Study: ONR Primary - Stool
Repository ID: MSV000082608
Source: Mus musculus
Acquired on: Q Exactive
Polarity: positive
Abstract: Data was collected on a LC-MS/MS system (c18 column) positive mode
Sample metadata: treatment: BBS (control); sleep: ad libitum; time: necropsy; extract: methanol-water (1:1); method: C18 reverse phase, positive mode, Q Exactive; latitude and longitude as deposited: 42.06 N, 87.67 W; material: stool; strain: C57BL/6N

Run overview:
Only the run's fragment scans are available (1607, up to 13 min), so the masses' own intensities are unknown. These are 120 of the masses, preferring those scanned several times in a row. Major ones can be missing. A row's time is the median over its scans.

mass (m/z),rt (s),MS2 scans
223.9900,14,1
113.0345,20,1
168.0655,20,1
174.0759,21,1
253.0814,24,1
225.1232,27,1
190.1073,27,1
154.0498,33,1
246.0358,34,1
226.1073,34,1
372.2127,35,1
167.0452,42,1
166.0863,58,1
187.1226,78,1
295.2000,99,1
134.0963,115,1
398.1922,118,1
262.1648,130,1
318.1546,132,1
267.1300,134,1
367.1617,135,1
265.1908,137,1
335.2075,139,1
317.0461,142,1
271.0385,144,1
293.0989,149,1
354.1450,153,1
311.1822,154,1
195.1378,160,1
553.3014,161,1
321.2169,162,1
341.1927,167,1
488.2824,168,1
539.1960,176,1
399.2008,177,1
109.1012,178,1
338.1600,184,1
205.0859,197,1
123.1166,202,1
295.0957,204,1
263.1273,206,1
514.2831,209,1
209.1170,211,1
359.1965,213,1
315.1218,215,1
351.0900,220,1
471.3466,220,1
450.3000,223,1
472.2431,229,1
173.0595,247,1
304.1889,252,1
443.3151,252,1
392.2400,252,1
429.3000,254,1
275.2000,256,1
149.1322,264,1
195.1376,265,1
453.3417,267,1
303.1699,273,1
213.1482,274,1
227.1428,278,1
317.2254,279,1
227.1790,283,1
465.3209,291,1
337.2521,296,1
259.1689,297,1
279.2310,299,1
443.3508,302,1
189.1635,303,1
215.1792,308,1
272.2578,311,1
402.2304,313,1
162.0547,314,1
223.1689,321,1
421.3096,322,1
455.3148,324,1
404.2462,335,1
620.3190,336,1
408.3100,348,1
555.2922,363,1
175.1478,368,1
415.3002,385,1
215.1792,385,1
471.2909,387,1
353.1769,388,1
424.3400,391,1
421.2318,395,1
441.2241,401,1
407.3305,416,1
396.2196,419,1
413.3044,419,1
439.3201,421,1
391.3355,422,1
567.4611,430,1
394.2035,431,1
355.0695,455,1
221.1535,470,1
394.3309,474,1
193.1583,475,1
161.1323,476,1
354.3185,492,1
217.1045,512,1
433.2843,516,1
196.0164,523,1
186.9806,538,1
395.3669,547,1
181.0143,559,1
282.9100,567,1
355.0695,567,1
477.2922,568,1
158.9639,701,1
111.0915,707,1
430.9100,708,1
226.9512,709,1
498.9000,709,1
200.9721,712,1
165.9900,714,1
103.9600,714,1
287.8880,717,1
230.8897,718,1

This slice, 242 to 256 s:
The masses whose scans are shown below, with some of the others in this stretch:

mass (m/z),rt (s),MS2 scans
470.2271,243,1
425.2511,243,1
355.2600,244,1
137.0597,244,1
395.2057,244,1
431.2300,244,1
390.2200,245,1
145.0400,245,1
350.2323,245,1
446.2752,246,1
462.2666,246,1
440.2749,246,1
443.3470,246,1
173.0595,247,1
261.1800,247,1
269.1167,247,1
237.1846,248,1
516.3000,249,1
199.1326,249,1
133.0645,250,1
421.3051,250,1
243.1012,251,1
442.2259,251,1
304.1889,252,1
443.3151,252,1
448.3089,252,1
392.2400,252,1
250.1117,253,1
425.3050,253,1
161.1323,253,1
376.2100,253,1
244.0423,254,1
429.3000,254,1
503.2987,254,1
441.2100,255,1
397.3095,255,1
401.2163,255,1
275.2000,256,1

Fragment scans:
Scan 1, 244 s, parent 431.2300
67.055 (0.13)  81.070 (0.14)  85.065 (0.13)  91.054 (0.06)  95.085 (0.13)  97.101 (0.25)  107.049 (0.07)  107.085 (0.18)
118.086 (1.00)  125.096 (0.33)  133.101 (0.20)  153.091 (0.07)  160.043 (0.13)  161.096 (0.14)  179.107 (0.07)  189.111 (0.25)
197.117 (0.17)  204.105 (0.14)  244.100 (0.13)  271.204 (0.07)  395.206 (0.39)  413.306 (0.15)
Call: Small ions: 133.101 C10H13+, 125.096 C8H13O+, 118.086 C5H12NO2+, 107.085 C8H11+, 107.049 C7H7O+, 97.101 C7H13+, 95.085 C7H11+, 91.054 C7H7+, 85.065 C5H9O+, 81.070 C6H9+, 67.055 C5H7+.

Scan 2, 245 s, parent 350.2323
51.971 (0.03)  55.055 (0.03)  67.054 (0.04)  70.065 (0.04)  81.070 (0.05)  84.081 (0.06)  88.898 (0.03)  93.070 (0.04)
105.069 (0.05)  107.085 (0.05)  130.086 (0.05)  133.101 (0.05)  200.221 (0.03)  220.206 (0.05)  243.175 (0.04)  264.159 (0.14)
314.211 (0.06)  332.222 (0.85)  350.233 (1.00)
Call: C20H32NO4+; most likely C20H31NO4 as [M+H]+. No structure assigned.
Peak assignments: 350.233 C20H32NO4+ (precursor); 332.222 C20H30NO3+ (H2O lost); 314.211 C20H28NO2+ (2 H2O lost); 264.159 C15H22NO3+ (C5H10O lost); 243.175 C17H23O+ (C3H9NO3 lost); 220.206 C15H26N+ (C5H6O4 lost); 133.101 C10H13+; 130.086 C6H12NO2+; 107.085 C8H11+; 105.069 C8H9+; 93.070 C7H9+; 84.081 C5H10N+; 81.070 C6H9+; 70.065 C4H8N+; 67.054 C5H7+

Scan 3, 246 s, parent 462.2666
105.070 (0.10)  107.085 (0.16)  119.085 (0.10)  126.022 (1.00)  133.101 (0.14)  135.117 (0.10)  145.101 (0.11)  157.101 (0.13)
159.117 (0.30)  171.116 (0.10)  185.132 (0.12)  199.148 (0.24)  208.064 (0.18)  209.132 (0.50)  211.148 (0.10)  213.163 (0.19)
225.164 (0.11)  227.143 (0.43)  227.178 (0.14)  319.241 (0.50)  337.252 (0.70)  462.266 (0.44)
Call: Tentative composition C26H40NO4S+.
Peak assignments: 462.266 C26H40NO4S+ (precursor); 337.252 C24H33O+ (C2H7NO3S lost); 319.241 C24H31+; 227.143 C16H19O+; 225.164 C17H21+; 213.163 C16H21+; 211.148 C16H19+; 209.132 C16H17+; 208.064 C7H14NO4S+; 199.148 C15H19+; 185.132 C14H17+; 171.116 C13H15+; 159.117 C12H15+; 157.101 C12H13+; 145.101 C11H13+; 135.117 C10H15+; 133.101 C10H13+; 126.022 C2H8NO3S+; 119.085 C9H11+; 107.085 C8H11+; 105.070 C8H9+

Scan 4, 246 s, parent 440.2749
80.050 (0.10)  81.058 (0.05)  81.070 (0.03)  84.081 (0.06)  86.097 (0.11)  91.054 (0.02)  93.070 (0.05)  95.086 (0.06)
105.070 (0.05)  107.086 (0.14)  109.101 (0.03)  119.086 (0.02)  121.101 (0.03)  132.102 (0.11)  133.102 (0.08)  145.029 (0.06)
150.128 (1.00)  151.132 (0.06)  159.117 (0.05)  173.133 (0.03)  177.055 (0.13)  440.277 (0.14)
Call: Formula candidates: C22H38N3O6+ 0.49. Small ions: 159.117 C12H15+, 150.128 C10H16N+, 133.102 C10H13+, 132.102 C6H14NO2+, 107.086 C8H11+, 95.086 C7H11+, 93.070 C7H9+, 86.097 C5H12N+, 84.081 C5H10N+, 80.050 C5H6N+.

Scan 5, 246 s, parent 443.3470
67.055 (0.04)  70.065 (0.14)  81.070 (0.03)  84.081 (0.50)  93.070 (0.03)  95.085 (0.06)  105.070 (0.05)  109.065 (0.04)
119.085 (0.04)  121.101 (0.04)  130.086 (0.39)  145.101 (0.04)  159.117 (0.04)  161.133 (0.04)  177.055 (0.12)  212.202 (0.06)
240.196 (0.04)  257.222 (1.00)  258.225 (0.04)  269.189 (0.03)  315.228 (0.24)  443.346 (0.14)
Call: C24H47N2O5+; most likely C24H46N2O5 as [M+H]+. No structure assigned. This scan alone may not settle the call.
Peak assignments: 443.346 C24H47N2O5+ (precursor); 315.228 C16H31N2O4+ (C8H16O lost); 257.222 C14H29N2O2+ (C10H18O3 lost); 177.055 C10H9O3+; 161.133 C12H17+; 159.117 C12H15+; 145.101 C11H13+; 130.086 C6H12NO2+; 121.101 C9H13+; 119.085 C9H11+; 105.070 C8H9+; 95.085 C7H11+; 84.081 C5H10N+; 70.065 C4H8N+

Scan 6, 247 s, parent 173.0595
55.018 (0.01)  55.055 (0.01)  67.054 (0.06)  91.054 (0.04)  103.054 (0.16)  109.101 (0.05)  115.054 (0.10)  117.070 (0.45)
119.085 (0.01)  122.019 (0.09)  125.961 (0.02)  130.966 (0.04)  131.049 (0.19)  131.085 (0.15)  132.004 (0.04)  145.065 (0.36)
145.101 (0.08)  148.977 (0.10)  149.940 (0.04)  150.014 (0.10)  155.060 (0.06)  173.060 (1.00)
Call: Composition C11H9O2+; not identified further.
Peak assignments: 173.060 C11H9O2+ (precursor); 145.065 C10H9O+ (CO lost); 131.049 C9H7O+ (C2H2O lost); 117.070 C9H9+ (C2O2 lost); 115.054 C9H7+ (C2H2O2 lost); 103.054 C8H7+ (C3H2O2 lost); 91.054 C7H7+ (C4H2O2 lost)

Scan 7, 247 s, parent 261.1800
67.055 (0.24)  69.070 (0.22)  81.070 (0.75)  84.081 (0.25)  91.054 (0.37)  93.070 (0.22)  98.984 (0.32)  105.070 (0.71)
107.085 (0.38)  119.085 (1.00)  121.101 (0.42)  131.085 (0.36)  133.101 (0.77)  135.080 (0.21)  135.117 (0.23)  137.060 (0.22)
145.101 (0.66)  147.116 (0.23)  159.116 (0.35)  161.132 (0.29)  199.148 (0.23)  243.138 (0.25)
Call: Formula candidates: C12H25N2O4+ 0.26. Small ions: 84.081 C5H10N+, 81.070 C6H9+, 69.070 C5H9+, 67.055 C5H7+.

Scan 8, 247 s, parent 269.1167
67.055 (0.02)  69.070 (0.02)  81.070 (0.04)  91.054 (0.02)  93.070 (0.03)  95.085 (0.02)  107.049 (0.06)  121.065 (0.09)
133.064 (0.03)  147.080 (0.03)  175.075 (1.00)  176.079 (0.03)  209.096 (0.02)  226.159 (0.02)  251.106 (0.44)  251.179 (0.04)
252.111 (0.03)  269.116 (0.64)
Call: Composition C17H17O3+; not identified further.
Peak assignments: 269.116 C17H17O3+ (precursor); 251.106 C17H15O2+ (H2O lost); 175.075 C11H11O2+ (C6H6O lost); 121.065 C8H9O+ (C9H8O2 lost); 107.049 C7H7O+ (C10H10O2 lost)

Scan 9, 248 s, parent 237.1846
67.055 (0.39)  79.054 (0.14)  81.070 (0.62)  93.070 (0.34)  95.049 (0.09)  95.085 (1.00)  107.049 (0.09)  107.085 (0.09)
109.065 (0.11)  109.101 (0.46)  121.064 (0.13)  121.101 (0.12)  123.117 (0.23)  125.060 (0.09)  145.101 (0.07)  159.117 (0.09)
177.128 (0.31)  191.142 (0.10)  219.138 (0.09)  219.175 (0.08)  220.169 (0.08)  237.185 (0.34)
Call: Composition C15H25O2+; not identified further.
Peak assignments: 237.185 C15H25O2+ (precursor); 191.142 C13H19O+ (C2H6O lost); 177.128 C12H17O+ (C3H8O lost); 159.117 C12H15+; 125.060 C7H9O2+ (C8H16 lost); 123.117 C9H15+ (C6H10O2 lost); 121.101 C9H13+ (C6H12O2 lost); 121.064 C8H9O+ (C7H16O lost); 109.101 C8H13+ (C7H12O2 lost); 109.065 C7H9O+ (C8H16O lost); 107.085 C8H11+ (C7H14O2 lost); 107.049 C7H7O+ (C8H18O lost); 95.085 C7H11+ (C8H14O2 lost); 95.049 C6H7O+ (C9H18O lost); 93.070 C7H9+ (C8H16O2 lost); 81.070 C6H9+ (C9H16O2 lost); 79.054 C6H7+ (C9H18O2 lost); 67.055 C5H7+ (C10H18O2 lost)

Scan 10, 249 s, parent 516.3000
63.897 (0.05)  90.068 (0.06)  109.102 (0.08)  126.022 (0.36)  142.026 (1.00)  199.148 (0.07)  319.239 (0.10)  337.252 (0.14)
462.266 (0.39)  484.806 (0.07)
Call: Tentative composition C26H46NO7S+.
Peak assignments: 462.266 C26H40NO4S+ (3 H2O lost); 337.252 C24H33O+; 199.148 C15H19+; 142.026 C6H6O4+•; 126.022 C2H8NO3S+; 109.102 C8H13+
Ranked candidates for C26H45NO7S [M+H]+: taurohyocholic acid, CC(CCC(=O)NCCS(=O)(=O)O)C1CCC2C3C(O)C(O)C4CC(O)CCC4(C)C3CCC12C, p=0.16; CC(CCC(=O)NCCS(=O)(=O)O)C1CCC2C3(O)CCC4CC(O)CCC4(C)C3CC(O)C12C, p=0.10; other, p=0.74

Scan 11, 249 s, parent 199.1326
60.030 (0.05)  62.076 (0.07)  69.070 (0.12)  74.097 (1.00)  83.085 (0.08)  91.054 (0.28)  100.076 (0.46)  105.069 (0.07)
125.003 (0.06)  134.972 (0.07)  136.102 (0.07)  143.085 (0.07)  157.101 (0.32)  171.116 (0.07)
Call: Tentative composition C11H19O3+. This ion alone may not settle the call.

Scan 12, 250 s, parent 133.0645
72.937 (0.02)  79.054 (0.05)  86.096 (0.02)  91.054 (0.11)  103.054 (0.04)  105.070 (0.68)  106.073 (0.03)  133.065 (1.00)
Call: Composition C9H9O+; not identified further.
Peak assignments: 133.065 C9H9O+ (precursor); 105.070 C8H9+ (CO lost); 103.054 C8H7+ (CH2O lost); 91.054 C7H7+ (C2H2O lost); 79.054 C6H7+ (C3H2O lost)

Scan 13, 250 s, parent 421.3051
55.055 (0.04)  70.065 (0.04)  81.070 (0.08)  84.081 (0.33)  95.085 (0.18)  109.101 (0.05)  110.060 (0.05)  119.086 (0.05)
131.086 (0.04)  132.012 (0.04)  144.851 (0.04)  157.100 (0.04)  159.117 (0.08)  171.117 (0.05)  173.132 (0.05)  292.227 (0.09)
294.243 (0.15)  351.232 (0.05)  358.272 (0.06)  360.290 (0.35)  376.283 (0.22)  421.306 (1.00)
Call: Tentative composition C24H41N2O4+.
Peak assignments: 421.306 C24H41N2O4+ (precursor); 376.283 C23H38NO3+ (CH3NO lost); 360.290 C23H38NO2+ (CH3NO2 lost); 358.272 C23H36NO2+ (CH5NO2 lost); 294.243 C18H32NO2+ (C6H9NO2 lost); 292.227 C18H30NO2+ (C6H11NO2 lost); 173.132 C13H17+; 171.117 C13H15+; 159.117 C12H15+; 157.100 C12H13+; 131.086 C10H11+; 119.086 C9H11+; 110.060 C6H8NO+; 109.101 C8H13+; 95.085 C7H11+; 84.081 C5H10N+; 81.070 C6H9+; 70.065 C4H8N+; 55.055 C4H7+

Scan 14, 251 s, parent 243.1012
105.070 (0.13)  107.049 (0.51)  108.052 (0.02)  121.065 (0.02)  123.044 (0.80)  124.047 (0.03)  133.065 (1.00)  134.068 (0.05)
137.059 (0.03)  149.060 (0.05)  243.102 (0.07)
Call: [M+H]+ of Equol (C15H14O3); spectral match. Oc1ccc(C2COc3cc(O)ccc3C2)cc1 No standard was run, so an isomer is possible.
Peak assignments: 243.102 C15H15O3+ (precursor); 149.060 C9H9O2+ (C6H6O lost); 137.059 C8H9O2+ (C7H6O lost); 133.065 C9H9O+ (C6H6O2 lost); 123.044 C7H7O2+ (C8H8O lost); 121.065 C8H9O+ (C7H6O2 lost); 107.049 C7H7O+ hydroxybenzyl; 105.070 C8H9+ (C7H6O3 lost)

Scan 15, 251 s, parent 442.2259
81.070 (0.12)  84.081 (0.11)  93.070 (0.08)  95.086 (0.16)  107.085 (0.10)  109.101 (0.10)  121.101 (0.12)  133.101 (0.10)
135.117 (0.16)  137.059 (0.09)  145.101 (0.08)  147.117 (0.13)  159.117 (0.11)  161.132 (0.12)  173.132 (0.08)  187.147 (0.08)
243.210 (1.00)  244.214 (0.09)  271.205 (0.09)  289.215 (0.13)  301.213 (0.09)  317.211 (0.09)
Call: Formula candidates: C22H36NO6S+ 0.29. Small ions: 173.132 C13H17+, 161.132 C12H17+, 159.117 C12H15+, 147.117 C11H15+, 145.101 C11H13+, 135.117 C10H15+, 133.101 C10H13+, 121.101 C9H13+, 109.101 C8H13+, 107.085 C8H11+, 95.086 C7H11+, 93.070 C7H9+, 84.081 C5H10N+, 81.070 C6H9+.

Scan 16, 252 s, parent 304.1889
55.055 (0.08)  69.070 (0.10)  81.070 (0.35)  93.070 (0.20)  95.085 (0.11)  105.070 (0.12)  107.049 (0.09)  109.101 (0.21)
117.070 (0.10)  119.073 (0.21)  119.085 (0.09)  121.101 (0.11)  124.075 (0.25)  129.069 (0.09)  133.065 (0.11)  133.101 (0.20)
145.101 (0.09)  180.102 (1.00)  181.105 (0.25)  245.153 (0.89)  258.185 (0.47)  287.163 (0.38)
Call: Tentative composition C18H26NO3+. Possibly formed in the source.
Peak assignments: 287.163 C18H23O3+ (NH3 lost); 258.185 C17H24NO+ (CH2O2 lost); 245.153 C16H21O2+ (C2H5NO lost); 180.102 C10H14NO2+ (C8H12O lost); 145.101 C11H13+ (C7H13NO3 lost); 133.101 C10H13+ (C8H13NO3 lost); 133.065 C9H9O+ (C9H17NO2 lost); 129.069 C10H9+ (C8H17NO3 lost); 124.075 C7H10NO+ (C11H16O2 lost); 121.101 C9H13+ (C9H13NO3 lost); 119.085 C9H11+ (C9H15NO3 lost); 119.073 C8H9N+•; 117.070 C9H9+ (C9H17NO3 lost); 109.101 C8H13+ (C10H13NO3 lost); 107.049 C7H7O+ (C11H19NO2 lost); 105.070 C8H9+ (C10H17NO3 lost); 95.085 C7H11+; 93.070 C7H9+; 81.070 C6H9+; 69.070 C5H9+; 55.055 C4H7+

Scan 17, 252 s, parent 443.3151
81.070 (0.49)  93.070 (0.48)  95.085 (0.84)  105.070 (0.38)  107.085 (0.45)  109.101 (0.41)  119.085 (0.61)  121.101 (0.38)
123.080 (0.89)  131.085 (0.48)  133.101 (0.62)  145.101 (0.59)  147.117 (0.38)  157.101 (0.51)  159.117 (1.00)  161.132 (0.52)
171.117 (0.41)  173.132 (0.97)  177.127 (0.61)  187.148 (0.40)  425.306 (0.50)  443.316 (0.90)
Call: Neutral losses: H2O to 425.306. Small ions: 173.132 C13H17+, 171.117 C13H15+, 161.132 C12H17+, 159.117 C12H15+, 157.101 C12H13+, 147.117 C11H15+, 145.101 C11H13+, 133.101 C10H13+, 131.085 C10H11+, 123.080 C8H11O+, 121.101 C9H13+, 119.085 C9H11+, 109.101 C8H13+, 107.085 C8H11+, 105.070 C8H9+, 95.085 C7H11+, 93.070 C7H9+, 81.070 C6H9+.

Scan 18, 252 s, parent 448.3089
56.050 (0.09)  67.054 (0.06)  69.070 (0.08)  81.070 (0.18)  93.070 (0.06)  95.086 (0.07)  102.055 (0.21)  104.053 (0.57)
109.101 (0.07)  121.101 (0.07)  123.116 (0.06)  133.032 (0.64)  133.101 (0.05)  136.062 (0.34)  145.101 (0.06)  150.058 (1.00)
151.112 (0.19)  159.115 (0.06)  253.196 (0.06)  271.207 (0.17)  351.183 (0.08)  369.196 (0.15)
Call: Formula candidates: C23H46NO5S+ 0.35. Small ions: 151.112 C10H15O+, 145.101 C11H13+, 136.062 C5H6N5+, 133.101 C10H13+, 123.116 C9H15+, 121.101 C9H13+, 109.101 C8H13+, 102.055 C4H8NO2+, 95.086 C7H11+, 93.070 C7H9+, 81.070 C6H9+, 69.070 C5H9+, 67.054 C5H7+, 56.050 C3H6N+.

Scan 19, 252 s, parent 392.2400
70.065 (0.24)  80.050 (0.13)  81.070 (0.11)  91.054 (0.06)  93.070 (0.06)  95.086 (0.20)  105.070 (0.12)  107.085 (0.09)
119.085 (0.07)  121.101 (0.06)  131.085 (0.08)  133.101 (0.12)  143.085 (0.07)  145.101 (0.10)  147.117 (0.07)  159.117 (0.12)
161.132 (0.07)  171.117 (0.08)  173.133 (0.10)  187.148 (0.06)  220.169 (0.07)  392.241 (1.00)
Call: Tentative composition C20H35NNaO5+. This ion alone may not settle the call.
Peak assignments: 392.241 C20H35NNaO5+ (precursor); 220.169 C14H22NO+ (C6H13NaO4 lost); 187.148 C14H19+; 173.133 C13H17+; 171.117 C13H15+; 161.132 C12H17+; 159.117 C12H15+; 147.117 C11H15+; 145.101 C11H13+; 143.085 C11H11+; 133.101 C10H13+; 131.085 C10H11+; 121.101 C9H13+; 119.085 C9H11+; 107.085 C8H11+; 105.070 C8H9+; 95.086 C7H11+; 93.070 C7H9+; 91.054 C7H7+; 81.070 C6H9+; 80.050 C5H6N+; 70.065 C4H8N+

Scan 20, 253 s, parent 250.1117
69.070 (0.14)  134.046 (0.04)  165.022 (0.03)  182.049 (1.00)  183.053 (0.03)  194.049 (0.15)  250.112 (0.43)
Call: [M+H]+ of C11H15N5S; best candidate, uncertain: N-(3-methylbut-2-enyl)-2-methylsulfanyl-7H-purin-6-amine, CSc1nc(NCC=C(C)C)c2[nH]cnc2n1.
Peak assignments: 250.112 C11H16N5S+ (precursor); 194.049 C7H8N5S+ (C4H8 lost); 182.049 C6H8N5S+ (C5H8 lost); 134.046 C5H4N5+ (C6H12S lost); 69.070 C5H9+ (C6H7N5S lost)
Ranked candidates for C11H15N5S [M+H]+: N-(3-methylbut-2-enyl)-2-methylsulfanyl-7H-purin-6-amine, CSc1nc(NCC=C(C)C)c2[nH]cnc2n1, p=0.62; other, p=0.38

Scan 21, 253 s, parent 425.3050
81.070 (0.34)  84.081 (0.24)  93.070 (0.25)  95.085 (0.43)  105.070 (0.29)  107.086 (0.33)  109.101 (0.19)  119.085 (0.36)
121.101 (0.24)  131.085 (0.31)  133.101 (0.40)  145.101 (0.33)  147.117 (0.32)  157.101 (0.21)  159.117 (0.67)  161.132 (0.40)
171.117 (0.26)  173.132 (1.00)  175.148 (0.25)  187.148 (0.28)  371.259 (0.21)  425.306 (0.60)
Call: Small ions: 173.132 C13H17+, 171.117 C13H15+, 161.132 C12H17+, 159.117 C12H15+, 157.101 C12H13+, 147.117 C11H15+, 145.101 C11H13+, 133.101 C10H13+, 131.085 C10H11+, 121.101 C9H13+, 119.085 C9H11+, 109.101 C8H13+, 107.086 C8H11+, 105.070 C8H9+, 95.085 C7H11+, 93.070 C7H9+, 84.081 C5H10N+, 81.070 C6H9+.

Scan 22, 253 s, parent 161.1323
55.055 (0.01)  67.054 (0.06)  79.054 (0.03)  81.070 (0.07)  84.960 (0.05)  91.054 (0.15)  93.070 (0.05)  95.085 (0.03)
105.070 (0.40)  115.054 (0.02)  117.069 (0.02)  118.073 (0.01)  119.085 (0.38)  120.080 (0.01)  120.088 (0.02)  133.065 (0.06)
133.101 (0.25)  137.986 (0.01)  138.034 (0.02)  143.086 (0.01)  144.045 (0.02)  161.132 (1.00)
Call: Composition C12H17+; not identified further.
Peak assignments: 161.132 C12H17+ (precursor); 133.101 C10H13+ (C2H4 lost); 119.085 C9H11+ (C3H6 lost); 117.069 C9H9+ (C3H8 lost); 105.070 C8H9+ (C4H8 lost); 95.085 C7H11+ (C5H6 lost); 93.070 C7H9+ (C5H8 lost); 91.054 C7H7+ (C5H10 lost); 81.070 C6H9+ (C6H8 lost); 79.054 C6H7+ (C6H10 lost); 67.054 C5H7+ (C7H10 lost)
Ranked candidates for C12H18O [M+H-H2O]+: CC1(C)C2CC=C(C3(O)CC3)C1C2, p=0.06; 2-ethenyl-6-ethylidenebicyclo[2.2.2]octan-2-ol, C=CC1(O)CC2CCC1C(=CC)C2, p=0.06; other, p=0.88

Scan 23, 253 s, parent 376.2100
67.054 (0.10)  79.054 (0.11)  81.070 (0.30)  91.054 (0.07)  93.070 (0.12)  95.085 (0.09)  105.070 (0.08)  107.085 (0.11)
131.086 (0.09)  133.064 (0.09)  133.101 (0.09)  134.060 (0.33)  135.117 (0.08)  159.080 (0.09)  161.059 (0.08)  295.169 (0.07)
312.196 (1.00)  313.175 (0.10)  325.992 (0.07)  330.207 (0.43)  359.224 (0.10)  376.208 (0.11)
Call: Tentative composition C21H30NO5+.
Peak assignments: 376.208 C21H30NO5+ (precursor); 330.207 C20H28NO3+ (CH2O2 lost); 312.196 C20H26NO2+ (CH2O2 + H2O lost); 295.169 C20H23O2+; 161.059 C10H9O2+; 159.080 C11H11O+; 135.117 C10H15+; 134.060 C8H8NO+; 133.101 C10H13+; 133.064 C9H9O+; 131.086 C10H11+; 107.085 C8H11+; 105.070 C8H9+; 95.085 C7H11+; 93.070 C7H9+; 91.054 C7H7+; 81.070 C6H9+; 79.054 C6H7+; 67.054 C5H7+

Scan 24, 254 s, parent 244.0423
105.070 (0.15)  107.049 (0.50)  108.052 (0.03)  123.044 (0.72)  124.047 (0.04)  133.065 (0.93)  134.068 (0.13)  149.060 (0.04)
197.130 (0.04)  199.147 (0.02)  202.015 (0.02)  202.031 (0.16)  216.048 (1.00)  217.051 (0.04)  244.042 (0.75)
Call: Tentative composition C13H10NO2S+.
Peak assignments: 244.042 C13H10NO2S+ (precursor); 216.048 C12H10NOS+ (CO lost); 123.044 C7H7O2+ (C6H3NS lost); 107.049 C7H7O+ (C6H3NOS lost)

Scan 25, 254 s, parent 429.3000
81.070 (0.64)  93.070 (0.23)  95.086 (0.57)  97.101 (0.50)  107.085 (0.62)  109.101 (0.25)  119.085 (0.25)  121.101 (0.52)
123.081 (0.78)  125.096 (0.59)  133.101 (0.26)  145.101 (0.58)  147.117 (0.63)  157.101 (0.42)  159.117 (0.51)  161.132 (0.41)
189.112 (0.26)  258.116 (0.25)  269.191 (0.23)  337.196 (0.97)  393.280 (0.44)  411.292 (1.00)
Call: Composition C27H41O4+; not identified further.
Peak assignments: 269.191 C19H25O+ (C8H16O3 lost); 189.112 C9H17O4+; 161.132 C12H17+; 159.117 C12H15+; 157.101 C12H13+; 147.117 C11H15+; 145.101 C11H13+; 133.101 C10H13+; 125.096 C8H13O+; 123.081 C8H11O+; 121.101 C9H13+; 119.085 C9H11+; 109.101 C8H13+; 107.085 C8H11+; 97.101 C7H13+; 95.086 C7H11+; 93.070 C7H9+; 81.070 C6H9+

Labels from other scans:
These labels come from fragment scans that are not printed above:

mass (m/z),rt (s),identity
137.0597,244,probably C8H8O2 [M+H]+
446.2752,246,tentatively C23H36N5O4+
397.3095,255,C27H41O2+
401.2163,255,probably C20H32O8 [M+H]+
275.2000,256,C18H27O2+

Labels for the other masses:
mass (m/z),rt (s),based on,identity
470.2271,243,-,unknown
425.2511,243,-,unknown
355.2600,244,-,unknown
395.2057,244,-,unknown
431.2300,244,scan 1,unknown
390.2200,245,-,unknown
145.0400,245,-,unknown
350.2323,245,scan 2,probably C20H31NO4 [M+H]+
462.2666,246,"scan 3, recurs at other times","tentatively C26H40NO4S+ (perhaps background, or a peak's tail)"
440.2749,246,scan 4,unknown
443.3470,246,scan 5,probably C24H46N2O5 [M+H]+
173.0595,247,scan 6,C11H9O2+
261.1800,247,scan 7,unknown
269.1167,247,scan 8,C17H17O3+
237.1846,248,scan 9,C15H25O2+
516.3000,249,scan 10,tentatively C26H46NO7S+
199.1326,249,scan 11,tentatively C11H19O3+
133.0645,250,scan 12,C9H9O+
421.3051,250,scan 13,tentatively C24H41N2O4+
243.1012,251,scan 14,"putatively Equol, C15H14O3 [M+H]+"
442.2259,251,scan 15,unknown
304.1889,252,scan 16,tentatively C18H26NO3+
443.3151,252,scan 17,unknown
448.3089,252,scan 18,unknown
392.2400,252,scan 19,tentatively C20H35NNaO5+
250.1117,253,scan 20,"tentatively N-(3-methylbut-2-enyl)-2-methylsulfanyl-7H-purin-6-amine, C11H15N5S [M+H]+"
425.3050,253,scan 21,unknown
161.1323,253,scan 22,C12H17+
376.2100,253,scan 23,tentatively C21H30NO5+
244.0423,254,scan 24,tentatively C13H10NO2S+
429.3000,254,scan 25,C27H41O4+
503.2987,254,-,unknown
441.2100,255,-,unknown